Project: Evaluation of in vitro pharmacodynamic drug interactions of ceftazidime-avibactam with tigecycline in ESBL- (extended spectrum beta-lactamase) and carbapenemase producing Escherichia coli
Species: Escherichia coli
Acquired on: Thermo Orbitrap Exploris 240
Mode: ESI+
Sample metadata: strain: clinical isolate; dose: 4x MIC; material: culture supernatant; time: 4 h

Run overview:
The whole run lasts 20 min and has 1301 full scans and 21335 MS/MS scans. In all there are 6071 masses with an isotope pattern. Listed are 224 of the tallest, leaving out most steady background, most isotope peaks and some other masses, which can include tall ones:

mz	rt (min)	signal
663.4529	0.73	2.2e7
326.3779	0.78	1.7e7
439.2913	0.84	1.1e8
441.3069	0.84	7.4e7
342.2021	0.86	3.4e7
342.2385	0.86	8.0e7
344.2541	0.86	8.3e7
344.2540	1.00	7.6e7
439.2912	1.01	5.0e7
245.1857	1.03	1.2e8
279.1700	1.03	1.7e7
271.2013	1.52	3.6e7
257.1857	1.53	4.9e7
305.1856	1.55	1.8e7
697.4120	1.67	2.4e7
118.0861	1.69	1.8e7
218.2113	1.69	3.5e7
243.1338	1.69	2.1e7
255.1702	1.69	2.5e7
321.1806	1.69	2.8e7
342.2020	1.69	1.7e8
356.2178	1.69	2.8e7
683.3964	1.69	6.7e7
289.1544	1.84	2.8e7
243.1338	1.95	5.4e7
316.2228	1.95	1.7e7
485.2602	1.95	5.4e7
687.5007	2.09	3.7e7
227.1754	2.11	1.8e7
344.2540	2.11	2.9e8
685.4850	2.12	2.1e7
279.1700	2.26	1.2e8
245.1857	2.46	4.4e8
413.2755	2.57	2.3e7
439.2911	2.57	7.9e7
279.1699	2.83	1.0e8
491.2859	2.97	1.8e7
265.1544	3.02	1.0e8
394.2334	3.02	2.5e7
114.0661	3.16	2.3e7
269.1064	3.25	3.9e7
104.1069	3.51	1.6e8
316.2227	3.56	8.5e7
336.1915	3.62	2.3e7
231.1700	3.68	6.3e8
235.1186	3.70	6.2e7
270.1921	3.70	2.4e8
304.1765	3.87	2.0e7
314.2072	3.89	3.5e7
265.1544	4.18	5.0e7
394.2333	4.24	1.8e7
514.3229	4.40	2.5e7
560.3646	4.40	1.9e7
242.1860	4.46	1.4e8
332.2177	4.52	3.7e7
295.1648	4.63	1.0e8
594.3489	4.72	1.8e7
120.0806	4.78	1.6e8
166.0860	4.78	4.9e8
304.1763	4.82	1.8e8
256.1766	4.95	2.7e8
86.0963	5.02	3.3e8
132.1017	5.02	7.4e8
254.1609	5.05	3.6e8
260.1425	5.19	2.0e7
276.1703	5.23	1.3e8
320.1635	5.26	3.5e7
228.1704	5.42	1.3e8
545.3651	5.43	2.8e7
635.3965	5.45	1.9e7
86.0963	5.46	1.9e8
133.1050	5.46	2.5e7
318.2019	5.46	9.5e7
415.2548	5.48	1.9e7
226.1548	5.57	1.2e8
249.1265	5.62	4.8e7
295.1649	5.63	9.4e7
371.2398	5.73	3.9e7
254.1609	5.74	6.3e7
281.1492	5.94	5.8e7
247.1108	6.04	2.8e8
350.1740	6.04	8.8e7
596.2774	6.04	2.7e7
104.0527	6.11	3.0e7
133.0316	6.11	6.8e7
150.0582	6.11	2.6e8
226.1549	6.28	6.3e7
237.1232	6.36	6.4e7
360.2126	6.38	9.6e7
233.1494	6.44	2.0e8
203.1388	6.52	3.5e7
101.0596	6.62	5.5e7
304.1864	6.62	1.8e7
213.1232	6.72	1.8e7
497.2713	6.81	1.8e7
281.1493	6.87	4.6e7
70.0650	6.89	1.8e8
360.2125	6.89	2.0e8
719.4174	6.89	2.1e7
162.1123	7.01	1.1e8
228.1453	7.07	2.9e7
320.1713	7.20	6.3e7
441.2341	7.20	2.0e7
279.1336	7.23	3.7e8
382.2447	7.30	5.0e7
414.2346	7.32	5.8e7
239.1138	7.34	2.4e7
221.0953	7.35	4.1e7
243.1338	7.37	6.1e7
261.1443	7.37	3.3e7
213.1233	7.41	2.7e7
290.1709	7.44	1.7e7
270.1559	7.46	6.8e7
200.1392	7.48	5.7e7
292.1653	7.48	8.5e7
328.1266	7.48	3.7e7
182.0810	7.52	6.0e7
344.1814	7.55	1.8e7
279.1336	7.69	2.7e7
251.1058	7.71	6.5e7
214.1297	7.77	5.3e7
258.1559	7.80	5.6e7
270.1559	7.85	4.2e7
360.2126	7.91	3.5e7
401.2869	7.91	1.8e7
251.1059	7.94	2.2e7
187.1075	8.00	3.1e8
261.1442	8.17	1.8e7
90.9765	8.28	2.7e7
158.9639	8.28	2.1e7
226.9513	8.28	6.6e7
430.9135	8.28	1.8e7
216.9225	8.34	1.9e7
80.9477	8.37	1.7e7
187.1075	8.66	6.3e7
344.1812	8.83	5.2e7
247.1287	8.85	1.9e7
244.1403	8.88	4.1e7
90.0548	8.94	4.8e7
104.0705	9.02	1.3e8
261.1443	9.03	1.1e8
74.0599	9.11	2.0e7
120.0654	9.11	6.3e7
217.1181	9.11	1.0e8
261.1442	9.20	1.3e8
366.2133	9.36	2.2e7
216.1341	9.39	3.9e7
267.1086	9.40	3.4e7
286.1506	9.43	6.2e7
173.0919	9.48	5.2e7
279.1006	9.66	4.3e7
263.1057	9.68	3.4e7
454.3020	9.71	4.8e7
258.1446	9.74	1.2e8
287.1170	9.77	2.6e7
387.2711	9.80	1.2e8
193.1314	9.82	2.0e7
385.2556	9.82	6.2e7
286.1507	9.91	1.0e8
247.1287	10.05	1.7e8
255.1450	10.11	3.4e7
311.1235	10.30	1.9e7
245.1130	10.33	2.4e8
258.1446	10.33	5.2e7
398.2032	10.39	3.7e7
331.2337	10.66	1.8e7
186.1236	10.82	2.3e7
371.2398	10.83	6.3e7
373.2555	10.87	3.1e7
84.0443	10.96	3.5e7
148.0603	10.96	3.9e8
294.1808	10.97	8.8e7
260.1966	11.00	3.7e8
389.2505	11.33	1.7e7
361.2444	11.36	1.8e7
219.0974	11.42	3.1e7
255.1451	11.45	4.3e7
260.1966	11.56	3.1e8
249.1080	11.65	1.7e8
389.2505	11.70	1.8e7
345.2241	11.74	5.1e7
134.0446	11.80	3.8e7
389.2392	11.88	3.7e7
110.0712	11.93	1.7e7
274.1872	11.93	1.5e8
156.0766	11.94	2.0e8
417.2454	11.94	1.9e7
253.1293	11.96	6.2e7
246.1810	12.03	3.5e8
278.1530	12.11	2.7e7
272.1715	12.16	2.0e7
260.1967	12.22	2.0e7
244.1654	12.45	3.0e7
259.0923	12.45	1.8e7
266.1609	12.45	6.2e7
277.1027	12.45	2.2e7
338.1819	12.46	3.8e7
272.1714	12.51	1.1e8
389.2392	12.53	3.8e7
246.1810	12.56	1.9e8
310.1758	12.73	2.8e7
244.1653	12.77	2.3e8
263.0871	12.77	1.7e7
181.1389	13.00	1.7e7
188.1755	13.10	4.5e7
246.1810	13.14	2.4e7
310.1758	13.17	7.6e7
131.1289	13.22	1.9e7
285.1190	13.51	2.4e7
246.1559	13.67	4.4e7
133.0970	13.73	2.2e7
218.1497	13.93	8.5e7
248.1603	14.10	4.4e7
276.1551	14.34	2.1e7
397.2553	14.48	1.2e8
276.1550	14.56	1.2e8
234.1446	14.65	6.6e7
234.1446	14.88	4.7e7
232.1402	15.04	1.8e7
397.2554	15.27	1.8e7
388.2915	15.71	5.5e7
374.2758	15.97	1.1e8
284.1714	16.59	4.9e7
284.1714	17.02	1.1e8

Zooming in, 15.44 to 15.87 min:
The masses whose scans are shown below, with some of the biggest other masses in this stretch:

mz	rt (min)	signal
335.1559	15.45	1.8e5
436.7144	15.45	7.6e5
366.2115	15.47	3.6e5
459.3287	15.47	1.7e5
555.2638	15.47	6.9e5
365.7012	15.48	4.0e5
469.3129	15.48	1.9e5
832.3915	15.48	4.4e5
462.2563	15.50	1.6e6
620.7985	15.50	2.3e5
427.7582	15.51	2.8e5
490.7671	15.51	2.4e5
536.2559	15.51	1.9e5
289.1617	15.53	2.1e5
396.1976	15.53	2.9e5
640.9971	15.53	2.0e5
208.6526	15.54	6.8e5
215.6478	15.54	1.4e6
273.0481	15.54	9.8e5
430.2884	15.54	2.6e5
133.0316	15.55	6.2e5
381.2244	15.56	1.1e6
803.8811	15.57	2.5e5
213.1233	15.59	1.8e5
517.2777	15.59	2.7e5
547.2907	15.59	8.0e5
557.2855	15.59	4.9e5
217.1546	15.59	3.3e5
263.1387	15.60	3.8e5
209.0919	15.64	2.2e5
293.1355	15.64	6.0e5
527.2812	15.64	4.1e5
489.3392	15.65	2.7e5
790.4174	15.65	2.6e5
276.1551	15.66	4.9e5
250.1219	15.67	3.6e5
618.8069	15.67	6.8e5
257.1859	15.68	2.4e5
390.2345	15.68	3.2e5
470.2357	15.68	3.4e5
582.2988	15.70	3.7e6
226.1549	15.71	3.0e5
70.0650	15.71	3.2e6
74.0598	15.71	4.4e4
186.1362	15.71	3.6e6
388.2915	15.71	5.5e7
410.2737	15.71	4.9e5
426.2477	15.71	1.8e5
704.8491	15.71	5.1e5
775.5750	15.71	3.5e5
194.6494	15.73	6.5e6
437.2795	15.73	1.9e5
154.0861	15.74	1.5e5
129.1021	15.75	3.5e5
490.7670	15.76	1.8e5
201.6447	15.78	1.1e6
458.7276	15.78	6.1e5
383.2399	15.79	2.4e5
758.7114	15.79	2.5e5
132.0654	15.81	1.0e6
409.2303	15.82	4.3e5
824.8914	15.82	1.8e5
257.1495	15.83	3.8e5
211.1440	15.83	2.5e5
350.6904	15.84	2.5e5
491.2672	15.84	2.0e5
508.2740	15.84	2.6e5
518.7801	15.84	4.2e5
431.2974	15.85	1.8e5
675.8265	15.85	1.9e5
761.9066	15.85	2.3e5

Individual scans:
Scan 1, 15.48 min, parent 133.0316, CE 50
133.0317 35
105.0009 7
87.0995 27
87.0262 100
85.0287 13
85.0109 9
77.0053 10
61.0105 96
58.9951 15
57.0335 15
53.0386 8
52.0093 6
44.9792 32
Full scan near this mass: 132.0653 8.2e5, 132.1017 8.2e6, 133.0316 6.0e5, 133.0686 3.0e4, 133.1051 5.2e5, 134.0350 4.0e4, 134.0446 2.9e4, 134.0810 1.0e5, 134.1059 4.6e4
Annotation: Likely formula C5H8O2S ([M+H]+, ion C5H9O2S+). The spectrum may be mixed.
Chance of each structure for C5H8O2S [M+H]+: 0.19 3-methylsulfanyloxolan-2-one, CSC1CCOC1=O; 0.81 other
Assigned peaks: 44.9792 CHS+; 53.0386 C4H5+; 57.0335 C3H5O+; 58.9951 C2H3S+; 61.0105 C2H5S+; 77.0053 C2H5OS+; 85.0109 C4H5S+; 85.0287 C4H5O2+; 87.0262 C4H7S+; 105.0009 C3H5O2S+; 133.0317 C5H9O2S+ (precursor)

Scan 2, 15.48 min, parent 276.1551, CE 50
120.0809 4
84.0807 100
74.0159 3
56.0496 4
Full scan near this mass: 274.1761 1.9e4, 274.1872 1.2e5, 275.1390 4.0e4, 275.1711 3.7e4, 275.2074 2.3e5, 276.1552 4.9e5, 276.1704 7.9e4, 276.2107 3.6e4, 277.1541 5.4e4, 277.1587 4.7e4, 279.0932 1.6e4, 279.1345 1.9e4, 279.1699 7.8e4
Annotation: Likely formula C11H21N3O5 ([M+H]+, ion C11H22N3O5+). Likely class: Carboxylic acids and derivatives. A better scan would help confirm this.
Chance of each structure for C11H21N3O5 [M+H]+: 0.48 lysylglutamic acid, NCCCCC(N)C(=O)NC(CCC(=O)O)C(=O)O; 0.03 gamma-Glutamyllysine, NCCCCC(NC(=O)CCC(N)C(=O)O)C(=O)O; 0.49 other
Assigned peaks: 56.0496 C3H6N+; 84.0807 C5H10N+

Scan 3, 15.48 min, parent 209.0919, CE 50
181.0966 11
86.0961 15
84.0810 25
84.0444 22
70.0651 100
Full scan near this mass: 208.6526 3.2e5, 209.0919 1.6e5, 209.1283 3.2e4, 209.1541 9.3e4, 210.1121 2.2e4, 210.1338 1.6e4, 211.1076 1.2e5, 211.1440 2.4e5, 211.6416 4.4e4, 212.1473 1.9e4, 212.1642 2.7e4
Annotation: Likely formula C10H12N2O3 ([M+H]+, ion C10H13N2O3+). Likely class: Carboxylic acids and derivatives. The spectrum may be mixed.
Chance of each structure for C10H14N2O4 [M+H-H2O]+: 0.10 PyroGlu-Pro, O=C1CCC(C(=O)N2CCCC2C(=O)O)N1; 0.90 other
Assigned peaks: 70.0651 C4H8N+; 84.0444 C4H6NO+; 84.0810 C5H10N+; 181.0966 C9H13N2O2+

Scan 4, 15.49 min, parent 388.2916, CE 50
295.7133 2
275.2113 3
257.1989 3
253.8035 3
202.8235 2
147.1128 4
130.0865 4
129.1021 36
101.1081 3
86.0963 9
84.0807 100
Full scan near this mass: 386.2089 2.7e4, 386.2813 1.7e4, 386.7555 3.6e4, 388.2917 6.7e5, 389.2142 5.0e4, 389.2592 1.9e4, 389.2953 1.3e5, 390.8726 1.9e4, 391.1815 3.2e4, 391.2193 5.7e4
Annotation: Likely formula C18H37N5O4 ([M+H]+, ion C18H38N5O4+).
Chance of each structure for C18H37N5O4 [M+H]+: 0.13 lysylleucyllysine, CC(C)CC(NC(=O)C(N)CCCCN)C(=O)NC(CCCCN)C(=O)O; 0.04 leucyllysyllysine, CC(C)CC(N)C(=O)NC(CCCCN)C(=O)NC(CCCCN)C(=O)O; 0.04 lysylisoleucyllysine, CCC(C)C(NC(=O)C(N)CCCCN)C(=O)NC(CCCCN)C(=O)O; 0.79 other
Assigned peaks: 84.0807 C5H10N+; 86.0963 C5H12N+; 129.1021 C6H13N2O+; 130.0865 C6H12NO2+; 147.1128 C6H15N2O2+

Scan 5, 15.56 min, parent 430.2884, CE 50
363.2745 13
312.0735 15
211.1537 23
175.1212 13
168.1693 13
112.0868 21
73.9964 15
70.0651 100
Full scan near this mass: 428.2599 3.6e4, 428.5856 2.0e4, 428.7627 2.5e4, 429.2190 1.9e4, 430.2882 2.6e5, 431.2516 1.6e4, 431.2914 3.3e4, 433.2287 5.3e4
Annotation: Low-mass fragments fit 112.0868 C5H10N3+, 70.0651 C4H8N+. Possible markers: 70.0651 (proline immonium).

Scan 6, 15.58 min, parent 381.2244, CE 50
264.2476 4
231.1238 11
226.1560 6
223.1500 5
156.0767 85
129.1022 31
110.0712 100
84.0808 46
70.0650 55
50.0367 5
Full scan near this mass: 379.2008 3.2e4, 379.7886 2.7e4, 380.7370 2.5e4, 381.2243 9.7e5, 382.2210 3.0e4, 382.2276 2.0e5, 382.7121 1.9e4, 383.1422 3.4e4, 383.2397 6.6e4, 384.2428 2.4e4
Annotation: Tentatively NCCCCC(NC(=O)C1CCCN1)C(=O)NC(Cc1cnc[nH]1)C(=O)O or a related isomer (C17H28N6O4, [M+H]+). Likely class: Polypeptides.
Assigned peaks: 70.0650 C4H8N+; 84.0808 C5H10N+; 110.0712 C5H8N3+; 129.1022 C6H13N2O+; 156.0767 C6H10N3O2+; 231.1238 C12H15N4O+

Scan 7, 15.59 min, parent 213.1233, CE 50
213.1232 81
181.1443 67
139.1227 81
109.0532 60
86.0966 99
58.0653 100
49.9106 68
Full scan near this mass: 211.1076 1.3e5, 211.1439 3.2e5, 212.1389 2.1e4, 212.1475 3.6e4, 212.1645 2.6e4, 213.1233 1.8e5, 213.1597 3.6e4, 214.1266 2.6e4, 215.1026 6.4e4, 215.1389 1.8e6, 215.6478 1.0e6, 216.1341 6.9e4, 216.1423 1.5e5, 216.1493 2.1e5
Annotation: Best ion formula, uncertain: C10H17N2O3+.
Assigned peaks: 58.0653 C3H8N+; 86.0966 C5H12N+; 139.1227 C8H15N2+; 213.1232 C10H17N2O3+ (precursor)

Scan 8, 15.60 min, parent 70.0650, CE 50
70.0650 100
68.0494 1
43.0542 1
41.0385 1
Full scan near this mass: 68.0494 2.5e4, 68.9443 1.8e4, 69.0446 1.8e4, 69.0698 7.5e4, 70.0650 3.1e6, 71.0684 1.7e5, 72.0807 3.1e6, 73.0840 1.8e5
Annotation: The ion is C4H8N+.
Assigned peaks: 41.0385 C3H5+; 43.0542 C3H7+; 70.0650 C4H8N+ (precursor)

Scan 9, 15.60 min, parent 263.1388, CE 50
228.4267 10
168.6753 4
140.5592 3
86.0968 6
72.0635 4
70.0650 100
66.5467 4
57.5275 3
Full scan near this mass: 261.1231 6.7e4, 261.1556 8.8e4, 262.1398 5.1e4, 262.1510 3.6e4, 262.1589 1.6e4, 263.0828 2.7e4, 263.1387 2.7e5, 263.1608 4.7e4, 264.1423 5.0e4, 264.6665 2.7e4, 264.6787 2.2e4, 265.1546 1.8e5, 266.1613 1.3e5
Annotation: Best ion formula, uncertain: C14H19N2O3+.
Chance of each structure for C14H18N2O3 [M+H]+: 0.27 Prolylyphenylalanine, O=C(O)C(Cc1ccccc1)NC(=O)C1CCCN1; 0.73 other
Assigned peaks: 70.0650 C4H8N+; 86.0968 C5H12N+

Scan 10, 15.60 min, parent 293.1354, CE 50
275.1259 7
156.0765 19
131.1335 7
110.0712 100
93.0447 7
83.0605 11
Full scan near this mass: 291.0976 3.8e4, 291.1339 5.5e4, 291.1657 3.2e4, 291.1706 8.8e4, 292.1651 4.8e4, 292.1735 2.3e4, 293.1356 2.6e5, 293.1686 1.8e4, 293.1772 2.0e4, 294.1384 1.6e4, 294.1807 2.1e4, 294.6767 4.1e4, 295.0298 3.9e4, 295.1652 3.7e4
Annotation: [M+H]+ of C12H16N6O3; probably His-his, NC(Cc1c[nH]cn1)C(=O)NC(Cc1c[nH]cn1)C(=O)O or a near isomer. Likely class: Carboxylic acids and derivatives.
Assigned peaks: 83.0605 C4H7N2+; 93.0447 C5H5N2+; 110.0712 C5H8N3+; 156.0765 C6H10N3O2+; 275.1259 C12H15N6O2+

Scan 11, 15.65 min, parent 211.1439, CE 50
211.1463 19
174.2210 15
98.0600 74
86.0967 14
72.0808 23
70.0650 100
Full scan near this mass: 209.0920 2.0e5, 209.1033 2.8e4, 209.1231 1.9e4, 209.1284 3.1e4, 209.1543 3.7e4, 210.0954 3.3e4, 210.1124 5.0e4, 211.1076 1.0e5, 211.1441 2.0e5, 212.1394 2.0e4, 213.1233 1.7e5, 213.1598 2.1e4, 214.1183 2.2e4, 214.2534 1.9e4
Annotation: Likely formula C11H18N2O2 ([M+H]+, ion C11H19N2O2+). Likely class: Carboxylic acids and derivatives.
Chance of each structure for C11H18N2O2 [M+H]+: 0.14 Cyclo(proline-leucine), CC(C)CC1NC(=O)C2CCCN2C1=O; 0.86 other
Assigned peaks: 70.0650 C4H8N+; 72.0808 C4H10N+; 86.0967 C5H12N+; 98.0600 C5H8NO+; 211.1463 C11H19N2O2+ (precursor)

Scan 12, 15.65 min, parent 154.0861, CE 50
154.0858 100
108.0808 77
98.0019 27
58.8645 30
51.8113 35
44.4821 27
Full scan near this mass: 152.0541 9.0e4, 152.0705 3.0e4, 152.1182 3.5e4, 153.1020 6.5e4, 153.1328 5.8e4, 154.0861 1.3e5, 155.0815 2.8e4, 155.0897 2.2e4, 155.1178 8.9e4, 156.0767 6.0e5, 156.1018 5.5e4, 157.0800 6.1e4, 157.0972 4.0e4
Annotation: The ion is C8H12NO2+. A better scan would help confirm this.

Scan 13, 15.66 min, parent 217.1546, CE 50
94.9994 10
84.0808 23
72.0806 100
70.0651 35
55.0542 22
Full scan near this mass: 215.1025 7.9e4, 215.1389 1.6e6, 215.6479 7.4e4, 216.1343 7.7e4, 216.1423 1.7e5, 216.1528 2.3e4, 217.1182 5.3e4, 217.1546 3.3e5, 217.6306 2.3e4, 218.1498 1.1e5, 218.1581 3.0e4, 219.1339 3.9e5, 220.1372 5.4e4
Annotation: Likely formula C10H20N2O3 ([M+H]+, ion C10H21N2O3+).
Chance of each structure for C10H20N2O3 [M+H]+: 0.13 Valylvaline, CC(C)C(N)C(=O)NC(C(=O)O)C(C)C; 0.87 other
Assigned peaks: 55.0542 C4H7+; 70.0651 C4H8N+; 72.0806 C4H10N+; 84.0808 C5H10N+

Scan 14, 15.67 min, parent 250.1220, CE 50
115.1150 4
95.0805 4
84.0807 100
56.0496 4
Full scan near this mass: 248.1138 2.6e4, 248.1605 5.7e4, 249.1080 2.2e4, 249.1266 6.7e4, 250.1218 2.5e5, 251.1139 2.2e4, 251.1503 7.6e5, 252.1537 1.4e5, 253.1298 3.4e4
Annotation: Best ion formula, uncertain: C9H20N3O3S+.
Chance of each structure for C9H19N3O3S [M+H]+: 0.28 lysylcysteine, NCCCCC(N)C(=O)NC(CS)C(=O)O; 0.72 other
Assigned peaks: 56.0496 C3H6N+; 84.0807 C5H10N+

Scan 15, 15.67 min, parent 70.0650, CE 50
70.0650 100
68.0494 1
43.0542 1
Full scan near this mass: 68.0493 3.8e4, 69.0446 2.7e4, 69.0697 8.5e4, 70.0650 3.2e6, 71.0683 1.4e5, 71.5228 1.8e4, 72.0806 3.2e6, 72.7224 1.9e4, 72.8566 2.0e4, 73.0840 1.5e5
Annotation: The ion is C4H8N+.
Assigned peaks: 43.0542 C3H7+; 70.0650 C4H8N+ (precursor)

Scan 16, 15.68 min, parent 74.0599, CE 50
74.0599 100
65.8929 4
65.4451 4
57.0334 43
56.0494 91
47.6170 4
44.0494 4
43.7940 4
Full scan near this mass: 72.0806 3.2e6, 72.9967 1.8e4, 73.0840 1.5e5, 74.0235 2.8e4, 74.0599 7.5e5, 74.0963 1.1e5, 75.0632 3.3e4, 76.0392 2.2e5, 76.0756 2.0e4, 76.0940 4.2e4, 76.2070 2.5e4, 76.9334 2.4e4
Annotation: Likely formula C3H7NO ([M+H]+, ion C3H8NO+).
Chance of each structure for C3H7NO [M+H]+: 0.25 Aminoacetone, CC(=O)CN; 0.04 Propanamide, CCC(N)=O; 0.71 other
Assigned peaks: 44.0494 C2H6N+; 56.0494 C3H6N+; 57.0334 C3H5O+; 74.0599 C3H8NO+ (precursor)

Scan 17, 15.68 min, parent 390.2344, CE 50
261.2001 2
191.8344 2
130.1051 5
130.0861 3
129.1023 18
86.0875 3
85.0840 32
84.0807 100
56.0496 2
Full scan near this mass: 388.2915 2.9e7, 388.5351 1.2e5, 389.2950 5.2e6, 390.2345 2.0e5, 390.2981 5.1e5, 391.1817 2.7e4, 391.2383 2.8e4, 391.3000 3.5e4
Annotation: Tentatively aspartyllysyllysine, NCCCCC(NC(=O)C(CCCCN)NC(=O)C(N)CC(=O)O)C(=O)O or a related isomer (C16H31N5O6, [M+H]+). The spectrum may be mixed.
Assigned peaks: 84.0807 C5H10N+; 129.1023 C6H13N2O+

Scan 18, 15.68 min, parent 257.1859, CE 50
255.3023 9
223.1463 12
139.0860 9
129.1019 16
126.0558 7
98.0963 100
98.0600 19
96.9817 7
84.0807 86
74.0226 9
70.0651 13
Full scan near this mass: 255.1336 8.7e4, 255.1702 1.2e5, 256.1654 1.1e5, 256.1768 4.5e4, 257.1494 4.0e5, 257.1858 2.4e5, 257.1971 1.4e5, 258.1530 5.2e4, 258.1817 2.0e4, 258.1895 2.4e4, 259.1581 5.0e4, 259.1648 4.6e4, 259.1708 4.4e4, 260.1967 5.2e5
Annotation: Likely formula C13H24N2O3 ([M+H]+, ion C13H25N2O3+). Likely class: Carboxylic acids and derivatives. The spectrum may be mixed.
Assigned peaks: 70.0651 C4H8N+; 74.0226 C2H4NO2+; 84.0807 C5H10N+; 98.0600 C5H8NO+; 98.0963 C6H12N+; 126.0558 C6H8NO2+; 129.1019 C6H13N2O+; 139.0860 C7H11N2O+

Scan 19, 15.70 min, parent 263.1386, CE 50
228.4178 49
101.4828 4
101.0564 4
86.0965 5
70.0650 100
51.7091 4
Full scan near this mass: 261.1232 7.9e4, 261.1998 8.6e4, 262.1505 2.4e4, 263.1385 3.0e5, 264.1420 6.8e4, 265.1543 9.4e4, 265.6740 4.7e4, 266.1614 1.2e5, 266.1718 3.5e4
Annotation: Best ion formula, uncertain: C14H19N2O3+.
Chance of each structure for C14H18N2O3 [M+H]+: 0.29 Prolylyphenylalanine, O=C(O)C(Cc1ccccc1)NC(=O)C1CCCN1; 0.71 other
Assigned peaks: 70.0650 C4H8N+; 86.0965 C5H12N+

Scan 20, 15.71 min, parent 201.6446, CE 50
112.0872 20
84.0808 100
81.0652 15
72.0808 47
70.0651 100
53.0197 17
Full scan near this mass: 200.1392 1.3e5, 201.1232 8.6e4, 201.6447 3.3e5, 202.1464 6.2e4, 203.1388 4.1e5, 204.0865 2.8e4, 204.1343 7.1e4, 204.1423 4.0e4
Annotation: Unassigned.

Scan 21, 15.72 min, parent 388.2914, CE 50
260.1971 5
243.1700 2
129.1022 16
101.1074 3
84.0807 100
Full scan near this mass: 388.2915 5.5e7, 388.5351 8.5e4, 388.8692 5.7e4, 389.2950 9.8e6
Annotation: Likely formula C18H37N5O4 ([M+H]+, ion C18H38N5O4+).
Chance of each structure for C18H37N5O4 [M+H]+: 0.13 lysylleucyllysine, CC(C)CC(NC(=O)C(N)CCCCN)C(=O)NC(CCCCN)C(=O)O; 0.04 leucyllysyllysine, CC(C)CC(N)C(=O)NC(CCCCN)C(=O)NC(CCCCN)C(=O)O; 0.04 lysylisoleucyllysine, CCC(C)C(NC(=O)C(N)CCCCN)C(=O)NC(CCCCN)C(=O)O; 0.79 other
Assigned peaks: 84.0807 C5H10N+; 129.1022 C6H13N2O+; 260.1971 C12H26N3O3+

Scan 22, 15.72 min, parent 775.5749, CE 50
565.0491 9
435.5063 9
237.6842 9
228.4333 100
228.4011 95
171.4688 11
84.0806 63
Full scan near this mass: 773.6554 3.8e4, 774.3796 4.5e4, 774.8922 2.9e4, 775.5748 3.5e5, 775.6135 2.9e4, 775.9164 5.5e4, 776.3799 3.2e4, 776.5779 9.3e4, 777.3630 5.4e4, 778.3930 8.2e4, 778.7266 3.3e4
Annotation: This mass peaks at the same time as that of scan 4, and the two masses fit one molecule, C18H37N5O4, as [M+H]+ there and [2M+H]+ here. That would make the ion C36H75N10O8+.

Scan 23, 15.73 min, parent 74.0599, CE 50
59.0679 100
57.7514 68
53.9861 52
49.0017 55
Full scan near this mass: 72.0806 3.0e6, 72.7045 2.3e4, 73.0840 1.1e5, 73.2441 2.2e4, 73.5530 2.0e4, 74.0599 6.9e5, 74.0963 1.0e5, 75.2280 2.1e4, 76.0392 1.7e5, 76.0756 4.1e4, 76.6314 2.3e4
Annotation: Best ion formula, uncertain: C3H8NO+. Much of the strong signal is not assigned to this ion.

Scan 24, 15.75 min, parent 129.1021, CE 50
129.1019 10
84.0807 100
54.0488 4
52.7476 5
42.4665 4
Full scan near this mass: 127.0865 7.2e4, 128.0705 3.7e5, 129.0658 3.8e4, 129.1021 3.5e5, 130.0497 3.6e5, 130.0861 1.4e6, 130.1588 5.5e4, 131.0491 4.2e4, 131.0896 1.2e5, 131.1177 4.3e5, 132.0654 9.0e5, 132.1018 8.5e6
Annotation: Likely formula C6H12N2O ([M+H]+, ion C6H13N2O+). Likely class: Carboxylic acids and derivatives. A better scan would help confirm this.
Chance of each structure for C6H12N2O [M+H]+: 0.31 NC1CCCCNC1=O; 0.69 other
Assigned peaks: 84.0807 C5H10N+; 129.1019 C6H13N2O+ (precursor)

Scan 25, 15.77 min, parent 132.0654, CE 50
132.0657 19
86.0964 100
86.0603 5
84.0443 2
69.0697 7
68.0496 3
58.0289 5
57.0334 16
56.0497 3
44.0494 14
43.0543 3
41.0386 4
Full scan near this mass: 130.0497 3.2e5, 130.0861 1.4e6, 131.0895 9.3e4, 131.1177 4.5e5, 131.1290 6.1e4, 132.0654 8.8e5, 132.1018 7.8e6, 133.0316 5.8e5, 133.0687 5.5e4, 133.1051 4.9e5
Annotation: The ion is C5H10NO3+. Much of the strong signal is not assigned to this ion. The spectrum may be mixed.

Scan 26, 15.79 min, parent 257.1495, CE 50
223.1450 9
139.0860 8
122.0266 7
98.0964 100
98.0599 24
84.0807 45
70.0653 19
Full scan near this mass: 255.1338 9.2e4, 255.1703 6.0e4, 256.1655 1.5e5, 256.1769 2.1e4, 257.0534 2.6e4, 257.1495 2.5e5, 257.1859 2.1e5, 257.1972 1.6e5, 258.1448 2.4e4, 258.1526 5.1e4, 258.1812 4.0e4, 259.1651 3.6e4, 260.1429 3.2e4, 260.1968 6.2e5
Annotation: Likely formula C12H20N2O4 ([M+H]+, ion C12H21N2O4+). Likely class: Carboxylic acids and derivatives. The spectrum may be mixed.
Chance of each structure for C12H20N2O4 [M+H]+: 0.10 CCC(C)C(NC(=O)CN1CCCC1=O)C(=O)O; 0.06 CC(C)CC(NC(=O)C1CCCN1C=O)C(=O)O (in silico); 0.05 CCC(C)C(NC(=O)C1CCCN1C=O)C(=O)O (in silico); 0.03 CC(C)CC(NC(=O)CN1CCCC1=O)C(=O)O; 0.76 other
Assigned peaks: 70.0653 C4H8N+; 84.0807 C5H10N+; 98.0599 C5H8NO+; 98.0964 C6H12N+; 139.0860 C7H11N2O+

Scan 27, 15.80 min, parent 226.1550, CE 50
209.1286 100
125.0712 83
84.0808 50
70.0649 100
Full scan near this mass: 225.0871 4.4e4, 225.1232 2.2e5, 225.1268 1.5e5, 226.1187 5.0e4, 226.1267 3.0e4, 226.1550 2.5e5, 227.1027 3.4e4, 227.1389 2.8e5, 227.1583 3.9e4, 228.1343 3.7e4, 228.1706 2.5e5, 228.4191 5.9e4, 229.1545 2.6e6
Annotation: Likely formula C11H19N3O2 ([M+H]+, ion C11H20N3O2+). Likely class: Carboxylic acids and derivatives.
Assigned peaks: 70.0649 C4H8N+; 84.0808 C5H10N+; 125.0712 C6H9N2O+; 209.1286 C11H17N2O2+

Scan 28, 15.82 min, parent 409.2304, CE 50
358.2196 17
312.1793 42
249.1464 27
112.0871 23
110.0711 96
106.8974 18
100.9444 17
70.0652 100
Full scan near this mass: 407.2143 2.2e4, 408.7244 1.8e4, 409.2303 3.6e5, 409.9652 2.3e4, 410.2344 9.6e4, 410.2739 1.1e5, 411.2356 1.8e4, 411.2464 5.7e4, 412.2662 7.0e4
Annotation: Likely formula C17H28N8O4 ([M+H]+, ion C17H29N8O4+).
Chance of each structure for C17H28N8O4 [M+H]+: 0.16 NC(N)=NCCCC(NC(=O)C(Cc1cnc[nH]1)NC(=O)C1CCCN1)C(=O)O; 0.08 NC(N)=NCCCC(N)C(=O)NC(Cc1cnc[nH]1)C(=O)N1CCCC1C(=O)O; 0.76 other
Assigned peaks: 70.0652 C4H8N+; 110.0711 C5H8N3+; 112.0871 C5H10N3+; 249.1464 C11H17N6O+; 312.1793 C14H24N4O4+•

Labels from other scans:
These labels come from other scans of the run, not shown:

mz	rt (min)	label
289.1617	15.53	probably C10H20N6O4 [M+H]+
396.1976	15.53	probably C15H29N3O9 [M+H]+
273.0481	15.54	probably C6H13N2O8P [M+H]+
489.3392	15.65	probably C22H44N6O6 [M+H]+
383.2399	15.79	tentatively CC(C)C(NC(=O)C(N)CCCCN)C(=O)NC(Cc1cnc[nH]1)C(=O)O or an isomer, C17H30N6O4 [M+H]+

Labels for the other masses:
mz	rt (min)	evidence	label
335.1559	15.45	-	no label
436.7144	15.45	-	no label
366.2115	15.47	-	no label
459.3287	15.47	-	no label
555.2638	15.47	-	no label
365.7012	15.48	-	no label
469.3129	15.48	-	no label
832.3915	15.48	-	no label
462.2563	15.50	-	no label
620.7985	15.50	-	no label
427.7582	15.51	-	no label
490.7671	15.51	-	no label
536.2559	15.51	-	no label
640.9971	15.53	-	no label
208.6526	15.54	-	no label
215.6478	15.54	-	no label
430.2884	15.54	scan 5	no label
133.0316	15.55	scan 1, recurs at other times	probably C5H8O2S [M+H]+ (the spectrum may be mixed) (perhaps background, or a peak's tail)
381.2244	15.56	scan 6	tentatively NCCCCC(NC(=O)C1CCCN1)C(=O)NC(Cc1cnc[nH]1)C(=O)O or an isomer, C17H28N6O4 [M+H]+
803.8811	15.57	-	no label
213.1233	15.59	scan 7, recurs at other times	tentatively C10H17N2O3+ (perhaps background, or a peak's tail)
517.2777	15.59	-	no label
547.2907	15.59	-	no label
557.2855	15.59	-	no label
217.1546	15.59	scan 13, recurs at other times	probably C10H20N2O3 [M+H]+ (perhaps background, or a peak's tail)
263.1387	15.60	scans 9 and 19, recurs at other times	tentatively C14H19N2O3+ (perhaps background, or a peak's tail)
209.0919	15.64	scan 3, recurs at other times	probably C10H12N2O3 [M+H]+ (the spectrum may be mixed) (perhaps background, or a peak's tail)
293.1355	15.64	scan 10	likely His-his or an isomer, C12H16N6O3 [M+H]+
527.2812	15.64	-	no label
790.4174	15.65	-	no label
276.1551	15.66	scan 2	probably C11H21N3O5 [M+H]+
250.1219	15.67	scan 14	tentatively C9H20N3O3S+
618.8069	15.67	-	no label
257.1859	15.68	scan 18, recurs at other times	probably C13H24N2O3 [M+H]+ (the spectrum may be mixed) (perhaps background, or a peak's tail)
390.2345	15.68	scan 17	tentatively aspartyllysyllysine or an isomer, C16H31N5O6 [M+H]+ (the spectrum may be mixed)
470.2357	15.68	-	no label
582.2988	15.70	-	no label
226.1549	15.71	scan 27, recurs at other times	probably C11H19N3O2 [M+H]+ (perhaps background, or a peak's tail)
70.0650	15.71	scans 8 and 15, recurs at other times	C4H8N+ (perhaps background, or a peak's tail)
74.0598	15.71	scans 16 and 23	probably C3H7NO [M+H]+
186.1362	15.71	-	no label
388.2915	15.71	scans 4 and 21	probably C18H37N5O4 [M+H]+
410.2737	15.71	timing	probably [M+Na]+ of the molecule that gives 388.2915 (C18H37N5O4)
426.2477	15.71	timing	probably [M+K]+ of the molecule that gives 388.2915 (C18H37N5O4)
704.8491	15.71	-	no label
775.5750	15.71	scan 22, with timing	probably [2M+H]+ of the molecule that gives 388.2915 (C18H37N5O4)
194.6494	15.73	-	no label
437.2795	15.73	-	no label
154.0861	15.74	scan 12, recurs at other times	probably C8H12NO2+ (perhaps background, or a peak's tail)
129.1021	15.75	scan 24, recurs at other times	probably C6H12N2O [M+H]+ (perhaps background, or a peak's tail)
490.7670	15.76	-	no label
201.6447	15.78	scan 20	no label
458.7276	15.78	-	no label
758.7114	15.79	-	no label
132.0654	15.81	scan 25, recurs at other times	probably C5H10NO3+ (the spectrum may be mixed) (perhaps background, or a peak's tail)
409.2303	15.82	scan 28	probably C17H28N8O4 [M+H]+
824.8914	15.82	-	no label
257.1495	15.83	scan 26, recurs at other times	probably C12H20N2O4 [M+H]+ (the spectrum may be mixed) (perhaps background, or a peak's tail)
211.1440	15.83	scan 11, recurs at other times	probably C11H18N2O2 [M+H]+ (perhaps background, or a peak's tail)
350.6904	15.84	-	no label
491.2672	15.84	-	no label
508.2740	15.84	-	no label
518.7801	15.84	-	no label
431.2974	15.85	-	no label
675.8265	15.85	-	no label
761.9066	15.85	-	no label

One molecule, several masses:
- At 15.71 min, 4 masses probably come from one molecule, C18H37N5O4: 388.2915 [M+H]+, 410.2737 [M+Na]+, 426.2477 [M+K]+ and 775.5750 [2M+H]+.